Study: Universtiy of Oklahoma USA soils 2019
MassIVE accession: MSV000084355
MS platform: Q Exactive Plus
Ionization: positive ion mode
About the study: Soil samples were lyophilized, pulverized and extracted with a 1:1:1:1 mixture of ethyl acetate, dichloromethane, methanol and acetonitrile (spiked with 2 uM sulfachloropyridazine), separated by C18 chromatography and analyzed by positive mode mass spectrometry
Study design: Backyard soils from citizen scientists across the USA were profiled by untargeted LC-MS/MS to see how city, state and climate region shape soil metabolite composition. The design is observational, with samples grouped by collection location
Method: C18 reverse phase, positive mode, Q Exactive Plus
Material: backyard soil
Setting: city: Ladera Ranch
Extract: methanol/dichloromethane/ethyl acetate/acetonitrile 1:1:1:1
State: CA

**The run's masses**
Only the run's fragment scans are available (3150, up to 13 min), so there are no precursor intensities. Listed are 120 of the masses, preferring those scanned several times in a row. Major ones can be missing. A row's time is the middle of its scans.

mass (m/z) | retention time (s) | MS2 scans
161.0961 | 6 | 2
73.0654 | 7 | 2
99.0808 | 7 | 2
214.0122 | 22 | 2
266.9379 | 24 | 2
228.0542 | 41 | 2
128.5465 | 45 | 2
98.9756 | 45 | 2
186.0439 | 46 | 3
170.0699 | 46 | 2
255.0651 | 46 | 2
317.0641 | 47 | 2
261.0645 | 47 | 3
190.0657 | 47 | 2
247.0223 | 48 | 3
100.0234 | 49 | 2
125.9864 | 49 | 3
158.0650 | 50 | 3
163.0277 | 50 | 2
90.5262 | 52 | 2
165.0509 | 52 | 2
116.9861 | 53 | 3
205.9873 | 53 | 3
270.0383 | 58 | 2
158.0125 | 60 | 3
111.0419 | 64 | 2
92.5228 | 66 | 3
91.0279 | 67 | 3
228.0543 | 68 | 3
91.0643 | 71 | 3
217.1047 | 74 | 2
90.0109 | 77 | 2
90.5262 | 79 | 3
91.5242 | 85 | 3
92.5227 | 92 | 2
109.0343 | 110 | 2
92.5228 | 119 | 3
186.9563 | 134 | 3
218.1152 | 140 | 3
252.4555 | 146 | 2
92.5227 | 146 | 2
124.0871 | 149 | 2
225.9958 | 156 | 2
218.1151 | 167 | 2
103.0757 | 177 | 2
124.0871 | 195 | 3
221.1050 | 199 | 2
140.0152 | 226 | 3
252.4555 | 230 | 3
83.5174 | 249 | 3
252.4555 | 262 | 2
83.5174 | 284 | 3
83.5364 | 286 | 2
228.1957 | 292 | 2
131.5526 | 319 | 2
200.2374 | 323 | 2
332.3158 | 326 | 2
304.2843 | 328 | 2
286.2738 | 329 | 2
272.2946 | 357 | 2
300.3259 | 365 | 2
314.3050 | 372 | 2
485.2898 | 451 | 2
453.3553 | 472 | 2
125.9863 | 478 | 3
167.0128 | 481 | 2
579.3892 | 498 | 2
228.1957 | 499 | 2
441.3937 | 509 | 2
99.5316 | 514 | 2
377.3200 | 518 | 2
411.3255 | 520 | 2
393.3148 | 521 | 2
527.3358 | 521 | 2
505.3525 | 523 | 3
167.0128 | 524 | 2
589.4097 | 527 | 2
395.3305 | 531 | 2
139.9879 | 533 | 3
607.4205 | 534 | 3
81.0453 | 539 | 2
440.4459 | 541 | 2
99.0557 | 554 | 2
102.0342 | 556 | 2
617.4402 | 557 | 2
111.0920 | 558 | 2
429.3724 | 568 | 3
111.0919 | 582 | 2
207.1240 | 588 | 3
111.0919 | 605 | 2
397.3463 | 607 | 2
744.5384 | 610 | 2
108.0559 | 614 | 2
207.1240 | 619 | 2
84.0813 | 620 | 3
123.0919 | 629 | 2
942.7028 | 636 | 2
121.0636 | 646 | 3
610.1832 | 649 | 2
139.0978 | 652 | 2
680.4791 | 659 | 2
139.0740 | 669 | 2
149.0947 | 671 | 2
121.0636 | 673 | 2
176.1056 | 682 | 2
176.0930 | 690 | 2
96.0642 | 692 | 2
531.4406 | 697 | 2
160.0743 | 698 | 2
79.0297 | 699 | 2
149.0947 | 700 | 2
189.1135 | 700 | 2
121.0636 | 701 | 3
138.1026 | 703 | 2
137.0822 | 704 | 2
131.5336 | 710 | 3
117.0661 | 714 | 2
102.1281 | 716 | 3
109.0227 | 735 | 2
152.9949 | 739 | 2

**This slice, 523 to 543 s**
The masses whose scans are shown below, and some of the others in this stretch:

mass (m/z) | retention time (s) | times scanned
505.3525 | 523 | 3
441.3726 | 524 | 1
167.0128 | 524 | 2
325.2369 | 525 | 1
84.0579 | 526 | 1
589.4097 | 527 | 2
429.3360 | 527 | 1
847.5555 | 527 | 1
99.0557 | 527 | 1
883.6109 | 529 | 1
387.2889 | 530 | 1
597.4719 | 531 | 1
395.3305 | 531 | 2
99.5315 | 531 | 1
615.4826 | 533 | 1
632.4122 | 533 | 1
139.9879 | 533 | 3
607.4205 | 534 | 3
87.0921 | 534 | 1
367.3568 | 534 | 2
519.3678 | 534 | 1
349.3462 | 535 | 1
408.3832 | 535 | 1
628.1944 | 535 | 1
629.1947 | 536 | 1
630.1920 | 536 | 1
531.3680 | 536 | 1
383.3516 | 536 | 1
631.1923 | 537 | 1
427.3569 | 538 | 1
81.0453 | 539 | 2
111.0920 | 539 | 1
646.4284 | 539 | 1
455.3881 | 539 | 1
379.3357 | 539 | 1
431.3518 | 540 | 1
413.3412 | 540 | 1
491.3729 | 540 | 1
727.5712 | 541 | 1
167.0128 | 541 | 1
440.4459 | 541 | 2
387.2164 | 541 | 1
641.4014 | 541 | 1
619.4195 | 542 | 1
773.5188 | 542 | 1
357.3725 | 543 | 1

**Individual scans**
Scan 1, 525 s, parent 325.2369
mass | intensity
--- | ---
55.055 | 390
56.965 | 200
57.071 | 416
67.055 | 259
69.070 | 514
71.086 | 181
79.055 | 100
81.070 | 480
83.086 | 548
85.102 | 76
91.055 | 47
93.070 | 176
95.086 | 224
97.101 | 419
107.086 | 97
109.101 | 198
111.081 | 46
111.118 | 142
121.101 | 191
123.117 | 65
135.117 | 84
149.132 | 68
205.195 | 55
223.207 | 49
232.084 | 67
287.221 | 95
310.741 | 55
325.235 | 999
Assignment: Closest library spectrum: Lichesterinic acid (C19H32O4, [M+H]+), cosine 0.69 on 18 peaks; too weak to name it. Candidate ion formulas, none certain: C19H33O4+ 0.88. The first would be C19H32O4 as [M+H]+. If C19H33O4+: fragment formulas: 287.221 C16H31O4+, 205.195 C15H25+, 149.132 C11H17+, 135.117 C10H15+, 123.117 C9H15+, 121.101 C9H13+, 111.118 C8H15+, 111.081 C7H11O+, 109.101 C8H13+, 107.086 C8H11+, 97.101 C7H13+, 95.086 C7H11+, 93.070 C7H9+, 91.055 C7H7+, 85.102 C6H13+, 83.086 C6H11+, 81.070 C6H9+, 79.055 C6H7+, 71.086 C5H11+, 69.070 C5H9+, 67.055 C5H7+, 57.071 C4H9+, 55.055 C4H7+.

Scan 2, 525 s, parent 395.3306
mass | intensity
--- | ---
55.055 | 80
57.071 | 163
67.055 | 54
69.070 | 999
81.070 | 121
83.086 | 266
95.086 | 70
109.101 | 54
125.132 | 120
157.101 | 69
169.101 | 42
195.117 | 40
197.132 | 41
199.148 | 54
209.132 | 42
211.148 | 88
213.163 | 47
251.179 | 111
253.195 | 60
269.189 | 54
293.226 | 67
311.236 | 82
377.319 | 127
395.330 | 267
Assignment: C28H43O+; most likely C28H42O as [M+H]+. No structure assigned. (p = 0.77). Likely class: Steroids and steroid derivatives.
Chance of each structure:
- 34% CC(C)C(C)C=CC(C)C1CC=C2C3=C(CCC21C)C1(C)CCC(O)CC1=CC3 as [M+H]+
- 14% Cerevisterol, CC(C)C(C)C=CC(C)C1CCC2C3=CC(O)C4(O)CC(O)CCC4(C)C3CCC21C as [M+H-2H2O]+
- 52% other
Peaks:
- 55.055 C4H7+
- 57.071 C4H9+
- 67.055 C5H7+
- 69.070 C5H9+
- 81.070 C6H9+
- 83.086 C6H11+
- 95.086 C7H11+
- 109.101 C8H13+
- 125.132 C9H17+
- 157.101 C12H13+
- 169.101 C13H13+
- 195.117 C15H15+
- 197.132 C15H17+
- 199.148 C15H19+
- 209.132 C16H17+
- 211.148 C16H19+
- 213.163 C16H21+
- 251.179 C19H23+
- 253.195 C19H25+
- 269.189 C19H25O+
- 293.226 C22H29+
- 311.236 C22H31O+
- 377.319 C28H41+
- 395.330 C28H43O+ (precursor)

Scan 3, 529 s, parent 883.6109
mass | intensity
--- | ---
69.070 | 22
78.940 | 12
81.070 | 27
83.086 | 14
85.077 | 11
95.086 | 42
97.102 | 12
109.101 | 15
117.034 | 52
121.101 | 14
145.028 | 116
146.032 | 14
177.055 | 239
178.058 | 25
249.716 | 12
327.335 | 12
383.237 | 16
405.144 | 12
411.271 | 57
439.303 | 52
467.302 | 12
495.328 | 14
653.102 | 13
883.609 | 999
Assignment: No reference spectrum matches. No formula scored well. Small ions: 121.101 C9H13+, 109.101 C8H13+, 97.102 C7H13+, 95.086 C7H11+, 83.086 C6H11+, 81.070 C6H9+, 69.070 C5H9+.

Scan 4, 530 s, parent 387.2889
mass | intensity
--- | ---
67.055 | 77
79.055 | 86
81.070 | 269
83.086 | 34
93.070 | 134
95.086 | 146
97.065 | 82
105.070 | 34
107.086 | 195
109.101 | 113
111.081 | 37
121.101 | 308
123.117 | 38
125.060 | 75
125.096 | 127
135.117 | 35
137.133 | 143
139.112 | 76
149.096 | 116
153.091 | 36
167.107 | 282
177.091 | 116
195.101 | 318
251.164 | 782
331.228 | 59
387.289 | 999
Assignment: Composition C25H39O3+; not identified further. (p = 0.99).
Peaks:
- 67.055 C5H7+
- 79.055 C6H7+
- 81.070 C6H9+
- 83.086 C6H11+
- 93.070 C7H9+
- 95.086 C7H11+
- 97.065 C6H9O+
- 105.070 C8H9+
- 107.086 C8H11+
- 109.101 C8H13+
- 111.081 C7H11O+
- 121.101 C9H13+
- 123.117 C9H15+
- 125.060 C7H9O2+
- 125.096 C8H13O+
- 135.117 C10H15+
- 137.133 C10H17+
- 139.112 C9H15O+
- 149.096 C10H13O+
- 153.091 C9H13O2+
- 167.107 C10H15O2+
- 177.091 C11H13O2+
- 195.101 C11H15O3+
- 251.164 C15H23O3+
- 331.228 C21H31O3+
- 387.289 C25H39O3+ (precursor)

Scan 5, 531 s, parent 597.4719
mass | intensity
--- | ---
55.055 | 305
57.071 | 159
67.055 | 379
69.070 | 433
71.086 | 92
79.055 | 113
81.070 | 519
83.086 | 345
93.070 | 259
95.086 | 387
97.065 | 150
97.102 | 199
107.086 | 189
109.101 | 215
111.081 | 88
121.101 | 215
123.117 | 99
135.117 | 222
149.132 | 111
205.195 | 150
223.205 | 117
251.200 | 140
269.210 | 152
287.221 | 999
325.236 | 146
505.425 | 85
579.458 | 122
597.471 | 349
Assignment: Composition C35H65O7+; not identified further. Another ion of the same compound would help confirm this. (p = 0.93).
Peaks:
- 55.055 C4H7+
- 57.071 C4H9+
- 67.055 C5H7+
- 69.070 C5H9+
- 71.086 C5H11+
- 79.055 C6H7+
- 81.070 C6H9+
- 83.086 C6H11+
- 93.070 C7H9+
- 95.086 C7H11+
- 97.065 C6H9O+
- 97.102 C7H13+
- 107.086 C8H11+
- 109.101 C8H13+
- 111.081 C7H11O+
- 121.101 C9H13+
- 123.117 C9H15+
- 135.117 C10H15+
- 149.132 C11H17+
- 205.195 C15H25+
- 223.205 C15H27O+
- 251.200 C16H27O2+
- 269.210 C16H29O3+
- 287.221 C16H31O4+
- 325.236 C19H33O4+
- 505.425 C32H57O4+
- 597.471 C35H65O7+ (precursor)

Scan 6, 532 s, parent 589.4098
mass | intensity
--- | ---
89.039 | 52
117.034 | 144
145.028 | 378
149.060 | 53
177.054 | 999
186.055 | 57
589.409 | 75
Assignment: Ion formula probably C35H57O7+. (p = 0.80).
Peaks:
- 89.039 C7H5+
- 117.034 C8H5O+
- 145.028 C9H5O2+
- 149.060 C9H9O2+
- 177.054 C10H9O3+
- 589.409 C35H57O7+ (precursor)

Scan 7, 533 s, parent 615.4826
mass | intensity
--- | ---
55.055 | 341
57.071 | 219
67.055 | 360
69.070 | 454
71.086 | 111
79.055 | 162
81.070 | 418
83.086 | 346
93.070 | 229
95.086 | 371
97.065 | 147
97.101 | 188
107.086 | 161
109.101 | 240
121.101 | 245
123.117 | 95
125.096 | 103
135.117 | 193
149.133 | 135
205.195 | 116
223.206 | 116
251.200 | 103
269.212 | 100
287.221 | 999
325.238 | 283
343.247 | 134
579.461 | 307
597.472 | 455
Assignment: C35H67O8+; most likely C35H66O8 as [M+H]+. No structure assigned. (p = 0.97). Likely class: Fatty Acyls.
Peaks:
- 55.055 C4H7+
- 57.071 C4H9+
- 67.055 C5H7+
- 69.070 C5H9+
- 71.086 C5H11+
- 79.055 C6H7+
- 81.070 C6H9+
- 83.086 C6H11+
- 93.070 C7H9+
- 95.086 C7H11+
- 97.065 C6H9O+
- 97.101 C7H13+
- 107.086 C8H11+
- 109.101 C8H13+
- 121.101 C9H13+
- 123.117 C9H15+
- 125.096 C8H13O+
- 135.117 C10H15+
- 149.133 C11H17+
- 205.195 C15H25+
- 223.206 C15H27O+
- 251.200 C16H27O2+
- 269.212 C16H29O3+
- 287.221 C16H31O4+
- 325.238 C19H33O4+
- 343.247 C19H35O5+
- 579.461 C35H63O6+
- 597.472 C35H65O7+

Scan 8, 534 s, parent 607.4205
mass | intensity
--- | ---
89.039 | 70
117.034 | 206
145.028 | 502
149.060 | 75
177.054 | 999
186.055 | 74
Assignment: C35H59O8+; most likely C35H58O8 as [M+H]+. No structure assigned. (p = 0.99). Likely class: Cinnamic acids and derivatives.
Chance of each structure for C35H58O8 [M+H]+:
- 19% COc1cc(C=CC(=O)OCCCCCCCCCCCCCCCCCCCCCC(=O)OCC(O)CO)ccc1O (in silico)
- 81% other
Peaks:
- 89.039 C7H5+
- 117.034 C8H5O+
- 145.028 C9H5O2+
- 149.060 C9H9O2+
- 177.054 C10H9O3+

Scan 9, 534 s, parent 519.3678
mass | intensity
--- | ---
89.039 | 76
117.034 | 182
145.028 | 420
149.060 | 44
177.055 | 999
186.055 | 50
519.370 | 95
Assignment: Ion formula probably C31H51O6+. (p = 0.85). Likely class: Cinnamic acids and derivatives.
Peaks:
- 89.039 C7H5+
- 117.034 C8H5O+
- 145.028 C9H5O2+
- 149.060 C9H9O2+
- 177.055 C10H9O3+
- 519.370 C31H51O6+ (precursor)

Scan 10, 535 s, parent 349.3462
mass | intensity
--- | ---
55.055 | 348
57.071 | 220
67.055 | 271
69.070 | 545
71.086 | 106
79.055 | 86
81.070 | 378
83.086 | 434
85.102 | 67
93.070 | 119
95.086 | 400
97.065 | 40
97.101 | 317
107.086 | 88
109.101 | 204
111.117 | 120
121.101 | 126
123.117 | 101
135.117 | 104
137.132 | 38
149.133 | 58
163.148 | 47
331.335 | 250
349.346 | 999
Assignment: Composition C24H45O+; not identified further. (p = 1.00). Likely class: Fatty Acyls.
Peaks:
- 55.055 C4H7+
- 57.071 C4H9+
- 67.055 C5H7+
- 69.070 C5H9+
- 71.086 C5H11+
- 79.055 C6H7+
- 81.070 C6H9+
- 83.086 C6H11+
- 85.102 C6H13+
- 93.070 C7H9+
- 95.086 C7H11+
- 97.065 C6H9O+
- 97.101 C7H13+
- 107.086 C8H11+
- 109.101 C8H13+
- 111.117 C8H15+
- 121.101 C9H13+
- 123.117 C9H15+
- 135.117 C10H15+
- 137.132 C10H17+
- 149.133 C11H17+
- 163.148 C12H19+
- 331.335 C24H43+
- 349.346 C24H45O+ (precursor)

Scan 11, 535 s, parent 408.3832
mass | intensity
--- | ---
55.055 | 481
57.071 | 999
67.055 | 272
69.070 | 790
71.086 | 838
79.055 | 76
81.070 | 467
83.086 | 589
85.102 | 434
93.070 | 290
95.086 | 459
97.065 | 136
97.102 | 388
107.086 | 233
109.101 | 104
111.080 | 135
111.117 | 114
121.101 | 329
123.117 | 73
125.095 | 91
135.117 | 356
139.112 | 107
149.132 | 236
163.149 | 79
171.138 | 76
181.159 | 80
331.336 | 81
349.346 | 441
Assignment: Level 4: C26H50NO2+.
Peaks:
- 55.055 C4H7+
- 57.071 C4H9+
- 67.055 C5H7+
- 69.070 C5H9+
- 71.086 C5H11+
- 79.055 C6H7+
- 81.070 C6H9+
- 83.086 C6H11+
- 85.102 C6H13+
- 93.070 C7H9+
- 95.086 C7H11+
- 97.065 C6H9O+
- 97.102 C7H13+
- 107.086 C8H11+
- 109.101 C8H13+
- 111.080 C7H11O+
- 111.117 C8H15+
- 121.101 C9H13+
- 123.117 C9H15+
- 135.117 C10H15+
- 139.112 C9H15O+
- 149.132 C11H17+
- 163.149 C12H19+
- 171.138 C10H19O2+
- 181.159 C12H21O+
- 331.336 C24H43+
- 349.346 C24H45O+

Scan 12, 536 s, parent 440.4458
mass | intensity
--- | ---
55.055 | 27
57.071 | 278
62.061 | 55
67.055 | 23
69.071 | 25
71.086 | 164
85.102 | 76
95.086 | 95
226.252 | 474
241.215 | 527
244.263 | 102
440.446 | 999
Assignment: C28H58NO2+; most likely C28H57NO2 as [M+H]+. No structure assigned. (p = 0.99). Likely class: Fatty Acyls.
Peaks:
- 55.055 C4H7+
- 57.071 C4H9+
- 62.061 C2H8NO+
- 67.055 C5H7+
- 69.071 C5H9+
- 71.086 C5H11+
- 85.102 C6H13+
- 95.086 C7H11+
- 226.252 C15H32N+
- 241.215 C15H29O2+
- 244.263 C15H34NO+
- 440.446 C28H58NO2+ (precursor)

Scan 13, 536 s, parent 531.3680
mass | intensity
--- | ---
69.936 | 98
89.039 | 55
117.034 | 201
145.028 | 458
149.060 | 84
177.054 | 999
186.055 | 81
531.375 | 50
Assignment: Ion formula probably C32H51O6+. (p = 0.71).
Peaks:
- 89.039 C7H5+
- 117.034 C8H5O+
- 145.028 C9H5O2+
- 149.060 C9H9O2+
- 177.054 C10H9O3+

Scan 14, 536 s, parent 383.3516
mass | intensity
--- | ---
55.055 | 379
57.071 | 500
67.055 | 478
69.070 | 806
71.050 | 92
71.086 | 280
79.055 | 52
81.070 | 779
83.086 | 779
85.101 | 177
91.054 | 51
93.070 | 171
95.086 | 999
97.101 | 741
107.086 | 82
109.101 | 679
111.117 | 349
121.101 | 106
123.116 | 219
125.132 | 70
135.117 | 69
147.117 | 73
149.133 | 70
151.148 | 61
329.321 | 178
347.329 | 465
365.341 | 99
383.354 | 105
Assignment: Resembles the [M+H]+ spectrum of FA 22:1 (m/z 339.3258); the precursor differs by +C2H4O. That gives C24H46O3 ([M+H]+).
Peaks:
- 55.055 C4H7+
- 57.071 C4H9+
- 67.055 C5H7+
- 69.070 C5H9+
- 71.050 C4H7O+
- 71.086 C5H11+
- 79.055 C6H7+
- 81.070 C6H9+
- 83.086 C6H11+
- 85.101 C6H13+
- 93.070 C7H9+
- 95.086 C7H11+
- 97.101 C7H13+
- 107.086 C8H11+
- 109.101 C8H13+
- 111.117 C8H15+
- 121.101 C9H13+
- 123.116 C9H15+
- 125.132 C9H17+
- 135.117 C10H15+
- 149.133 C11H17+
- 151.148 C11H19+
- 347.329 C24H43O+
- 365.341 C24H45O2+
- 383.354 C24H47O3+ (precursor)

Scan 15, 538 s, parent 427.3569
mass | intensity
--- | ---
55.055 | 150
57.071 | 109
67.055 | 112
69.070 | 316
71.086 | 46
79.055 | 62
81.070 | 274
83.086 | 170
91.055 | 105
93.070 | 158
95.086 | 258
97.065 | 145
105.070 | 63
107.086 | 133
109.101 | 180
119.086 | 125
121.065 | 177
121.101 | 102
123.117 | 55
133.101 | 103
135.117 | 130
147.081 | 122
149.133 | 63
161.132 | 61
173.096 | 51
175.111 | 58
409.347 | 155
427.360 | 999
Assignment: Composition C29H47O2+; not identified further. (p = 0.98). Likely class: Steroids and steroid derivatives.
Chance of each structure for C29H46O2 [M+H]+:
- 7% CCC(CCC(C)C1CCC2(C)C1CCC1C2CC(=O)C2=CC(=O)CCC21C)C(C)C
- 6% CCC(CCC(C)C1CCC2C3=CC(=O)C4CC(=O)CCC4(C)C3CCC21C)C(C)C (in silico)
- 87% other
Peaks:
- 55.055 C4H7+
- 57.071 C4H9+
- 67.055 C5H7+
- 69.070 C5H9+
- 71.086 C5H11+
- 79.055 C6H7+
- 81.070 C6H9+
- 83.086 C6H11+
- 91.055 C7H7+
- 93.070 C7H9+
- 95.086 C7H11+
- 97.065 C6H9O+
- 105.070 C8H9+
- 107.086 C8H11+
- 109.101 C8H13+
- 119.086 C9H11+
- 121.065 C8H9O+
- 121.101 C9H13+
- 123.117 C9H15+
- 133.101 C10H13+
- 135.117 C10H15+
- 147.081 C10H11O+
- 149.133 C11H17+
- 161.132 C12H17+
- 173.096 C12H13O+
- 175.111 C12H15O+
- 409.347 C29H45O+
- 427.360 C29H47O2+ (precursor)

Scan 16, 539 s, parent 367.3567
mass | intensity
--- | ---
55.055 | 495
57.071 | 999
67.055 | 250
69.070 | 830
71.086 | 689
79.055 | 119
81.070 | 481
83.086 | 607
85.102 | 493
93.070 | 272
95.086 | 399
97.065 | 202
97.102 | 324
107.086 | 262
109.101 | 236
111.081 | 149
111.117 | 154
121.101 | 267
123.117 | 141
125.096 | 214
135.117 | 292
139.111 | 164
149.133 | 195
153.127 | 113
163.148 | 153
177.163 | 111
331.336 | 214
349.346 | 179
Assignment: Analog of FA 18:1; mass difference +84.0939, +C6H12. That gives C24H46O2 ([M+H]+). Likely change: C6H12 more (longer chain).
Peaks:
- 55.055 C4H7+
- 57.071 C4H9+
- 67.055 C5H7+
- 69.070 C5H9+
- 71.086 C5H11+
- 79.055 C6H7+
- 81.070 C6H9+
- 83.086 C6H11+
- 85.102 C6H13+
- 93.070 C7H9+
- 95.086 C7H11+
- 97.065 C6H9O+
- 97.102 C7H13+
- 107.086 C8H11+
- 109.101 C8H13+
- 111.081 C7H11O+
- 111.117 C8H15+
- 121.101 C9H13+
- 123.117 C9H15+
- 125.096 C8H13O+
- 135.117 C10H15+
- 139.111 C9H15O+
- 149.133 C11H17+
- 153.127 C10H17O+
- 163.148 C12H19+
- 177.163 C13H21+
- 331.336 C24H43+
- 349.346 C24H45O+

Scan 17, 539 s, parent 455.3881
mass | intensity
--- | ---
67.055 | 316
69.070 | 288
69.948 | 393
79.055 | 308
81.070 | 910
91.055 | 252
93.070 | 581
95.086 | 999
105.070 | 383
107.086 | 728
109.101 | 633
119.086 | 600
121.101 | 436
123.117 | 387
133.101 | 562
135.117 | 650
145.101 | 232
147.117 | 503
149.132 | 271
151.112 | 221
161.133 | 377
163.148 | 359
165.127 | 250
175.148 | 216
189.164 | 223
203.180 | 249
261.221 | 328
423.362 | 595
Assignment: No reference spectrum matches. Candidate ion formulas, none certain: C31H51O2+ 0.90. If C31H51O2+: fragment formulas: 423.362 C30H47O+, 261.221 C18H29O+, 203.180 C15H23+, 189.164 C14H21+, 175.148 C13H19+, 165.127 C11H17O+, 163.148 C12H19+, 161.133 C12H17+, 151.112 C10H15O+, 149.132 C11H17+, 147.117 C11H15+, 145.101 C11H13+, 135.117 C10H15+, 133.101 C10H13+, 123.117 C9H15+, 121.101 C9H13+, 119.086 C9H11+, 109.101 C8H13+, 107.086 C8H11+, 105.070 C8H9+, 95.086 C7H11+, 93.070 C7H9+, 91.055 C7H7+, 81.070 C6H9+, 79.055 C6H7+, 69.070 C5H9+, 67.055 C5H7+. Neutral losses: CH4O to 423.362.

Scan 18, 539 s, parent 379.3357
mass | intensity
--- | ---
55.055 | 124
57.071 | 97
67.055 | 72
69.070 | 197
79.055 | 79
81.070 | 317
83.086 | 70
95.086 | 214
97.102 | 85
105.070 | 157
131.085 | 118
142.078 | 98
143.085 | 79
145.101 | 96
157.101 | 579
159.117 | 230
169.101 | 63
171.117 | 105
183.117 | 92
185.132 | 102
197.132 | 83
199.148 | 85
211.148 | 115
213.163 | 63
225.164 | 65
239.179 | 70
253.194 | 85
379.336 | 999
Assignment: Composition C28H43+; not identified further. (p = 0.93).
Chance of each structure:
- 11% Cc1c2c(cc3c1CCC1(C)C3CCC1C(C)CCC(C)C(C)C)CC(O)CC2 as [M+H-H2O]+
- 5% CC(C)C(C)CCC(C)C1CCC2C3=C(CCC21C)C1(C)CCC(O)CC1=CC3O as [M+H-2H2O]+ (in silico)
- 84% other
Peaks:
- 55.055 C4H7+
- 57.071 C4H9+
- 67.055 C5H7+
- 69.070 C5H9+
- 79.055 C6H7+
- 81.070 C6H9+
- 83.086 C6H11+
- 95.086 C7H11+
- 97.102 C7H13+
- 105.070 C8H9+
- 131.085 C10H11+
- 142.078 C11H10+•
- 143.085 C11H11+
- 145.101 C11H13+
- 157.101 C12H13+
- 159.117 C12H15+
- 169.101 C13H13+
- 171.117 C13H15+
- 183.117 C14H15+
- 185.132 C14H17+
- 197.132 C15H17+
- 199.148 C15H19+
- 211.148 C16H19+
- 213.163 C16H21+
- 225.164 C17H21+
- 239.179 C18H23+
- 379.336 C28H43+ (precursor)

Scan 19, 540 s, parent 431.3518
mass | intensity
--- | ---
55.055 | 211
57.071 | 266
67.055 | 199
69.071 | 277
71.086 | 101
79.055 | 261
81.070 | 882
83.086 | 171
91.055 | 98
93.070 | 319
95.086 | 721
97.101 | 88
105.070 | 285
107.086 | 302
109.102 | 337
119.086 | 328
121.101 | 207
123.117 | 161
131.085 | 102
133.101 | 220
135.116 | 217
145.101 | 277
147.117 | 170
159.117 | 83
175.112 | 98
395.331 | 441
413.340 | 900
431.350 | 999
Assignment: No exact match. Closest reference: Deoxycholic acid, CC(CCC(=O)O)C1CCC2C3CCC4CC(O)CCC4(C)C3CC(O)C12C ([M+H-H2O]+ 375.2894), shifted by +56.0626 (+C4H8). Ion formula C28H47O3+. The formula is firmer than the structure.
Peaks:
- 55.055 C4H7+
- 67.055 C5H7+
- 69.071 C5H9+
- 79.055 C6H7+
- 81.070 C6H9+
- 83.086 C6H11+
- 91.055 C7H7+
- 93.070 C7H9+
- 95.086 C7H11+
- 105.070 C8H9+
- 107.086 C8H11+
- 109.102 C8H13+
- 119.086 C9H11+
- 121.101 C9H13+
- 123.117 C9H15+
- 131.085 C10H11+
- 133.101 C10H13+
- 135.116 C10H15+
- 145.101 C11H13+
- 147.117 C11H15+
- 159.117 C12H15+
- 395.331 C28H43O+
- 413.340 C28H45O2+
- 431.350 C28H47O3+ (precursor)

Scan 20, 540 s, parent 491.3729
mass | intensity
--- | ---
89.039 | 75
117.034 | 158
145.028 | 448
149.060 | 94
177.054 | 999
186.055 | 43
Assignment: Composition C30H51O5+; not identified further. (p = 1.00). Likely class: Cinnamic acids and derivatives.
Peaks:
- 89.039 C7H5+
- 117.034 C8H5O+
- 145.028 C9H5O2+
- 149.060 C9H9O2+
- 177.054 C10H9O3+

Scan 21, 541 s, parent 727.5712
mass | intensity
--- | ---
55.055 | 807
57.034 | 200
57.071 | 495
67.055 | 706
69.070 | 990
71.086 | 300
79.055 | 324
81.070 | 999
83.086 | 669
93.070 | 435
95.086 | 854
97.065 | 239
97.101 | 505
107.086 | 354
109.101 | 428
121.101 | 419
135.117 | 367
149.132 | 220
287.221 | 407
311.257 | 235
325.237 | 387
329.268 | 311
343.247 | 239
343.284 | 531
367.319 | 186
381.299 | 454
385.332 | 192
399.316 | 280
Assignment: Ion formula probably C42H79O9+. (p = 0.58).
Chance of each structure for C42H78O9 [M+H]+:
- 8% CCCCCCC(CC=CCCCCCCCC(=O)OCC(O)CO)OC(CC=CCCCCCCCC(=O)OCC(O)CO)CCCCCC
- 92% other
Peaks:
- 55.055 C4H7+
- 57.034 C3H5O+
- 57.071 C4H9+
- 67.055 C5H7+
- 69.070 C5H9+
- 71.086 C5H11+
- 79.055 C6H7+
- 81.070 C6H9+
- 83.086 C6H11+
- 93.070 C7H9+
- 95.086 C7H11+
- 97.065 C6H9O+
- 97.101 C7H13+
- 107.086 C8H11+
- 109.101 C8H13+
- 121.101 C9H13+
- 135.117 C10H15+
- 149.132 C11H17+
- 287.221 C16H31O4+
- 311.257 C19H35O3+
- 325.237 C19H33O4+
- 329.268 C19H37O4+
- 343.284 C20H39O4+
- 381.299 C23H41O4+
- 385.332 C23H45O4+

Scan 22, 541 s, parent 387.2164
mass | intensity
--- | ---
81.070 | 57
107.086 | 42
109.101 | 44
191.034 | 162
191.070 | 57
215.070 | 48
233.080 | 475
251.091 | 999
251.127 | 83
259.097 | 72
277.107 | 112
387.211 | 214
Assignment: C23H31O5+; most likely C23H30O5 as [M+H]+. No structure assigned. (p = 0.97). Likely class: Benzopyrans.
Chance of each structure for C23H30O5 [M+H]+:
- 6% CC(C)CC(=O)c1c(O)c(C=O)c(O)c2c1OC1(C)C(C2)CC2(C(C)C)CC21
- 5% euglobal IIC, CC(C)CC(=O)c1c(O)c(C=O)c2c(c1O)CC1CC(C(C)C)C=CC1(C)O2
- 4% euglobal T1, CC(C)CC(=O)c1c(O)c(C=O)c(O)c2c1OC1(C)C=CC(C(C)C)CC1C2
- 4% Euglobal Ib, CC(C)CC1CC2(CCC3(C(C)C)CC23)Oc2c(C=O)c(O)c(C=O)c(O)c21
- 3% Euglobal G3, CC(C)CC(=O)c1c(O)c(C=O)c2c(c1O)CCC1(CCC3CC1C3(C)C)O2
- 78% other
Peaks:
- 81.070 C6H9+
- 107.086 C8H11+
- 109.101 C8H13+
- 191.034 C10H7O4+
- 191.070 C11H11O3+
- 215.070 C13H11O3+
- 233.080 C13H13O4+
- 251.091 C13H15O5+
- 251.127 C14H19O4+
- 259.097 C15H15O4+
- 277.107 C15H17O5+

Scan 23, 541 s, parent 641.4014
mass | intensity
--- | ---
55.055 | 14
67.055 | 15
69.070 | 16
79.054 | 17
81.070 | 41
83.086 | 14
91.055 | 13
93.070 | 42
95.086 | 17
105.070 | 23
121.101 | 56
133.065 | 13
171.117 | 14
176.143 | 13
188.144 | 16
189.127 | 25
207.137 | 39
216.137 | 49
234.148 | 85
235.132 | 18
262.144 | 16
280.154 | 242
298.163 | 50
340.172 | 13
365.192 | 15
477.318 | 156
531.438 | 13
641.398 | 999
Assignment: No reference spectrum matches. No formula scored well. Small ions: 171.117 C13H15+, 121.101 C9H13+, 105.070 C8H9+, 95.086 C7H11+, 93.070 C7H9+, 91.055 C7H7+, 83.086 C6H11+, 81.070 C6H9+, 79.054 C6H7+, 69.070 C5H9+, 67.055 C5H7+, 55.055 C4H7+.

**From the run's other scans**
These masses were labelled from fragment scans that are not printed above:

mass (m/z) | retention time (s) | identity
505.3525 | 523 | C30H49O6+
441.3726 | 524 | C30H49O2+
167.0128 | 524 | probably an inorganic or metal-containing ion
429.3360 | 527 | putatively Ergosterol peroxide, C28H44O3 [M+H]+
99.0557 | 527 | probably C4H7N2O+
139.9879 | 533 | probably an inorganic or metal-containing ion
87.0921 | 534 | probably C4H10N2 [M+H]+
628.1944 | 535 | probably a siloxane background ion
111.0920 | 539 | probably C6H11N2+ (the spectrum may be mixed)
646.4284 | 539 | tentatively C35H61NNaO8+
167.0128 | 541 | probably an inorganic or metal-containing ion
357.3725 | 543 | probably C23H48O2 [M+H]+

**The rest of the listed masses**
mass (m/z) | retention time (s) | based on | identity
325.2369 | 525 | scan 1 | unknown
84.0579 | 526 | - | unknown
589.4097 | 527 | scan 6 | tentatively C35H57O7+
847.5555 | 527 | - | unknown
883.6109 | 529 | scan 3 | unknown
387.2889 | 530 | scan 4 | C25H39O3+
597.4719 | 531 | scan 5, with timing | probably [M+H-H2O]+ of the molecule that gives 615.4826 (C35H66O8)
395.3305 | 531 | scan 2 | probably C28H42O [M+H]+
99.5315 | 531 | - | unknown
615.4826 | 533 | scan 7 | probably C35H66O8 [M+H]+
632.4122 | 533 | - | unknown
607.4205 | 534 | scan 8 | probably C35H58O8 [M+H]+
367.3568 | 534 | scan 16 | probably C24H46O2 [M+H]+
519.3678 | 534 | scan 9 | tentatively C31H51O6+
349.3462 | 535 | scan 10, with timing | probably [M+H-H2O]+ of the molecule that gives 367.3568 (C24H46O2)
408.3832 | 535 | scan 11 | C26H50NO2+
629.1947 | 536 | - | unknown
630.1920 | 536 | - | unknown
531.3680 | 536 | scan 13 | tentatively C32H51O6+
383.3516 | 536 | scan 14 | probably C24H46O3 [M+H]+
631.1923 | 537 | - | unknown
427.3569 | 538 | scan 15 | C29H47O2+
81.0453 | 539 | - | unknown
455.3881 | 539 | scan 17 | unknown
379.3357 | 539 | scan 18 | C28H43+
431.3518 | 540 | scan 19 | C28H47O3+
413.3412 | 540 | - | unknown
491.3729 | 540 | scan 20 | C30H51O5+
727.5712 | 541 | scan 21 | tentatively C42H79O9+
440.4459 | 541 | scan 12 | probably C28H57NO2 [M+H]+
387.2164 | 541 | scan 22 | probably C23H30O5 [M+H]+
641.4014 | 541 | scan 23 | unknown
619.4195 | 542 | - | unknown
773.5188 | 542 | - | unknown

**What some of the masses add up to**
- At 533 s, 2 masses probably come from one molecule, C35H66O8: 615.4826 [M+H]+ and 597.4719 [M+H-H2O]+.
- At 534 s, 2 masses probably come from one molecule, C24H46O2: 367.3568 [M+H]+ and 349.3462 [M+H-H2O]+.